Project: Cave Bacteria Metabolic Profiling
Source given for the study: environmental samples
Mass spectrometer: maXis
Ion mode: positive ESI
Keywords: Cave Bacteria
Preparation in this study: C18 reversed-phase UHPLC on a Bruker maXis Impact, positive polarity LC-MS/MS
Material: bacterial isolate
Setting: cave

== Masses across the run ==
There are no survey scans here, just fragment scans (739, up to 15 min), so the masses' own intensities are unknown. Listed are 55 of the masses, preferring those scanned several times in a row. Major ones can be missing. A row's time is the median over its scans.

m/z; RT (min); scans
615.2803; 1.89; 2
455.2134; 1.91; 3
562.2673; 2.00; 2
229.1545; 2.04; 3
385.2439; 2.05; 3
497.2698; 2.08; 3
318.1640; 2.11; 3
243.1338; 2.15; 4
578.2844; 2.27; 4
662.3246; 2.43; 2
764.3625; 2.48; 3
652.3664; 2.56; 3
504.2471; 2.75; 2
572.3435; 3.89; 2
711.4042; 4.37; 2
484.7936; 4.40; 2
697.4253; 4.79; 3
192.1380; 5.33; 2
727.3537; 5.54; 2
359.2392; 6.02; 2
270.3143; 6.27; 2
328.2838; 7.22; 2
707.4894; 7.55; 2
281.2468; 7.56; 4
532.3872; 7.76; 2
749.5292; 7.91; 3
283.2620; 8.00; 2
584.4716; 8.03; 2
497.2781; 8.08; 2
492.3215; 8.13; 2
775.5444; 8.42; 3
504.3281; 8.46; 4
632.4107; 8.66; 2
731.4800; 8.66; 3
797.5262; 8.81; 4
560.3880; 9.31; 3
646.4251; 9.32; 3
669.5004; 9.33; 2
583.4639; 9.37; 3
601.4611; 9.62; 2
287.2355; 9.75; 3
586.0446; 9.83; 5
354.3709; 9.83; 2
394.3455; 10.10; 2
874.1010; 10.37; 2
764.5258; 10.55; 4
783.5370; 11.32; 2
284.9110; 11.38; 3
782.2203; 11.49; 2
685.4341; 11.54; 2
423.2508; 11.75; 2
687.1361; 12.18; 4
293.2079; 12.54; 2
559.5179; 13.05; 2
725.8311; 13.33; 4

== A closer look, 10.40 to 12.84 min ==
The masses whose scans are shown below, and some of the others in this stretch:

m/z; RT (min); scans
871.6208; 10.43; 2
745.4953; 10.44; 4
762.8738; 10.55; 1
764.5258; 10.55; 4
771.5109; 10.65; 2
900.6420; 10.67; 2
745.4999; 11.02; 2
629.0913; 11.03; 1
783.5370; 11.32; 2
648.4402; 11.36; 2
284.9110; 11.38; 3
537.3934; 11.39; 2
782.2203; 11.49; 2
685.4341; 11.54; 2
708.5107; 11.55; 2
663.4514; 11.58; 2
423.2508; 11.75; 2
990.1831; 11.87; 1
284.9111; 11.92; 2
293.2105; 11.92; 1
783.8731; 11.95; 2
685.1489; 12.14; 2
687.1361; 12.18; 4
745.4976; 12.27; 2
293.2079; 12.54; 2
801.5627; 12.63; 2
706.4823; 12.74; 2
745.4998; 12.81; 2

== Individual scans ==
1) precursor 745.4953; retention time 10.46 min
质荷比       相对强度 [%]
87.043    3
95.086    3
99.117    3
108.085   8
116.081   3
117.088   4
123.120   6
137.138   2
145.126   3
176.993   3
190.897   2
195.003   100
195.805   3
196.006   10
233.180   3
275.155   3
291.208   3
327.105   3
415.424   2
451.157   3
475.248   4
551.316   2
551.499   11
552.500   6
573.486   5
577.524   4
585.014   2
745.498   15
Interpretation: Ion C38H75NaO10P+, likely [M+Na]+ of C38H75O10P; structure open. (p = 0.85)

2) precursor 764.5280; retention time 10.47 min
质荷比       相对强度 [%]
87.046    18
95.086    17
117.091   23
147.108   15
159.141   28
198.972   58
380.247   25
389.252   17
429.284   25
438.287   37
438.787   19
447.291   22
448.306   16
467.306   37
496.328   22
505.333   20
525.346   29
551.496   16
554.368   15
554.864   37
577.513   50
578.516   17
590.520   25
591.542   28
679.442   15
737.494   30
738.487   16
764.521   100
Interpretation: No annotation.

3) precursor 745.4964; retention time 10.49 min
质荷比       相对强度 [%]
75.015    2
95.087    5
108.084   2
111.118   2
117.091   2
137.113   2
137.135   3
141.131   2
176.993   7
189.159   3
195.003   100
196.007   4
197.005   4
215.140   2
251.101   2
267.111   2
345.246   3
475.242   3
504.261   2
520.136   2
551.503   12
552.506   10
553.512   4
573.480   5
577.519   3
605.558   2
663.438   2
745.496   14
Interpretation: Ion C38H75NaO10P+, likely [M+Na]+ of C38H75O10P; structure open. (p = 0.86).
Fragment ions: 95.087: C7H11+; 195.003: C3H9NaO6P+; 745.496: precursor

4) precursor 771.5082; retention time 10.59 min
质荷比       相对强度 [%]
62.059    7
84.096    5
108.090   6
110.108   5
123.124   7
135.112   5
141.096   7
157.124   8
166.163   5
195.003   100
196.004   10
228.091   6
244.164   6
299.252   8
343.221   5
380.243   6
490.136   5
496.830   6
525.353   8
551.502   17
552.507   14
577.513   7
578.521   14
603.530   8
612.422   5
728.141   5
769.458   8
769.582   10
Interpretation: Best ion formula, uncertain: C40H77NaO10P+. A better scan would help confirm this. (p = 0.58).
Fragment ions: 157.124: C9H17O2+; 525.353: C26H54O8P+

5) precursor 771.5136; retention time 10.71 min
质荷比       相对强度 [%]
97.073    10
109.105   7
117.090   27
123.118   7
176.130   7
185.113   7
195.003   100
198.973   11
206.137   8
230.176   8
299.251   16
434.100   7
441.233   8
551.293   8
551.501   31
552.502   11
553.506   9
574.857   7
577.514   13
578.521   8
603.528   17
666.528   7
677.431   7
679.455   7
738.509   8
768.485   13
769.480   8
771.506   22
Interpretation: Best ion formula, uncertain: C40H77NaO10P+.
Fragment ions: 117.090: C6H13O2+; 123.118: C9H15+; 185.113: C8H18NaO3+; 195.003: C3H9NaO6P+; 441.233: C21H39NaO6P+; 677.431: C33H67NaO10P+ (C7H10 lost); 771.506: precursor

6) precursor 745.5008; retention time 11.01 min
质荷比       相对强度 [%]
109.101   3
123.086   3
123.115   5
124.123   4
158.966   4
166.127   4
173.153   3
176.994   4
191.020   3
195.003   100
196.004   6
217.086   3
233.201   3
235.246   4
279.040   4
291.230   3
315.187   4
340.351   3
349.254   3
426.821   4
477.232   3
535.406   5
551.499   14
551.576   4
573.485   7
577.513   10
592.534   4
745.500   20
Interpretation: Ion C38H75NaO10P+, likely [M+Na]+ of C38H75O10P; structure open. (p = 0.83).
Fragment ions: 195.003: C3H9NaO6P+; 535.406: C29H60O6P+; 745.500: precursor

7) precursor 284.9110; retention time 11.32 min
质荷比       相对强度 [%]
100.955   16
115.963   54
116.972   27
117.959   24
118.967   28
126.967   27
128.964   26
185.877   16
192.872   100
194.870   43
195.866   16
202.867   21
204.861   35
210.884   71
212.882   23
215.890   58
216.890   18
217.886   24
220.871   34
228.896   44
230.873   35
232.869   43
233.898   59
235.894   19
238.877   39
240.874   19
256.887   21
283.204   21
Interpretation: Reads as inorganic or metal-containing ion. (p = 0.80)

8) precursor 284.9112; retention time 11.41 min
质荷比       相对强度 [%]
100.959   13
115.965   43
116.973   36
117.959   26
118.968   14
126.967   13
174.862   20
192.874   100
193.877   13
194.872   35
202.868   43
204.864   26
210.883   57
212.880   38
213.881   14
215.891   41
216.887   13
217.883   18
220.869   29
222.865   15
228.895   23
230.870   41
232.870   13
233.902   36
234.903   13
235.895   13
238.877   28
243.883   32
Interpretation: Reads as inorganic or metal-containing ion. (p = 0.80)

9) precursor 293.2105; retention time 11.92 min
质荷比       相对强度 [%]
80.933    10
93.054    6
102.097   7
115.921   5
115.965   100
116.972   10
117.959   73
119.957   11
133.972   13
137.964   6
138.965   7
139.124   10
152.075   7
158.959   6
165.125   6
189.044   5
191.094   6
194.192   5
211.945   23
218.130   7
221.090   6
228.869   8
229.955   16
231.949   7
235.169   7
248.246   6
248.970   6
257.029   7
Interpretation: By mass alone: 93.054 C3H9O3+.

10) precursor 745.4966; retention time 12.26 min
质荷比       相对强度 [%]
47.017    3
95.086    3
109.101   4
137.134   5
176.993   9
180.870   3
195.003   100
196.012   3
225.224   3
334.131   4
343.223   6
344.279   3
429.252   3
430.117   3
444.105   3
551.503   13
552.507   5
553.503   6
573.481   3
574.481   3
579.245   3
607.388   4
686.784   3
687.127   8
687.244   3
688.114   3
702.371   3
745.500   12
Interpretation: Best ion formula, uncertain: C38H75NaO10P+.
Fragment ions: 137.134: C10H17+; 176.993: C3H7NaO5P+; 195.003: C3H9NaO6P+; 745.500: precursor

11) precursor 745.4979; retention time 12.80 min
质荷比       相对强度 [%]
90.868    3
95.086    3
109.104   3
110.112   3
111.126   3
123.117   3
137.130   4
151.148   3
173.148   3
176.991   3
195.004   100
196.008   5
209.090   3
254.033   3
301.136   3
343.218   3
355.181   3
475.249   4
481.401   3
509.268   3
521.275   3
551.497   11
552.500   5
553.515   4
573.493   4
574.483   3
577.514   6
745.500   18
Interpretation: Ion C38H75NaO10P+, likely [M+Na]+ of C38H75O10P; structure open. (p = 0.84)

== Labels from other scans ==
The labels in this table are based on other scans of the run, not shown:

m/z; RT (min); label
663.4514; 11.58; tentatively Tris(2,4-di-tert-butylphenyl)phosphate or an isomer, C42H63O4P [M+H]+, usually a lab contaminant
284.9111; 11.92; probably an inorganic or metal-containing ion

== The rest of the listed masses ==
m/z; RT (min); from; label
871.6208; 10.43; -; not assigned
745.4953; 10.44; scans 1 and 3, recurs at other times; probably C38H75O10P [M+Na]+ (perhaps background, or a peak's tail)
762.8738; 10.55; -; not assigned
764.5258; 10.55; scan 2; not assigned
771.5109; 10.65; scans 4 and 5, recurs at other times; tentatively C40H77NaO10P+ (perhaps background, or a peak's tail)
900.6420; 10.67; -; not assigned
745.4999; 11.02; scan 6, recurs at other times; probably C38H75O10P [M+Na]+ (perhaps background, or a peak's tail)
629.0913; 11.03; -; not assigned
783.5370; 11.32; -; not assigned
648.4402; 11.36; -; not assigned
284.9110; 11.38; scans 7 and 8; probably an inorganic or metal-containing ion
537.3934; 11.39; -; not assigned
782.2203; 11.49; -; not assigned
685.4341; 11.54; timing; probably [M+Na]+ of the molecule that gives 663.4514 (tentatively Tris(2,4-di-tert-butylphenyl)phosphate or an isomer), usually a lab contaminant
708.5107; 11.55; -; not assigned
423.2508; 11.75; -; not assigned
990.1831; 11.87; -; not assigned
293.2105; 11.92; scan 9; not assigned
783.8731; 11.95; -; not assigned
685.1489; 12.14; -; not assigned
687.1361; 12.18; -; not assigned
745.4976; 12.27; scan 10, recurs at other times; tentatively C38H75NaO10P+ (perhaps background, or a peak's tail)
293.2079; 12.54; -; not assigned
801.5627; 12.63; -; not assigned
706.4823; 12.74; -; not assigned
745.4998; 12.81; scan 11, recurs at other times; probably C38H75O10P [M+Na]+ (perhaps background, or a peak's tail)

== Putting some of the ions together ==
- At 11.58 min, 2 masses probably come from one molecule, tentatively Tris(2,4-di-tert-butylphenyl)phosphate or an isomer (C42H63O4P), usually a lab contaminant: 663.4514 [M+H]+ and 685.4341 [M+Na]+.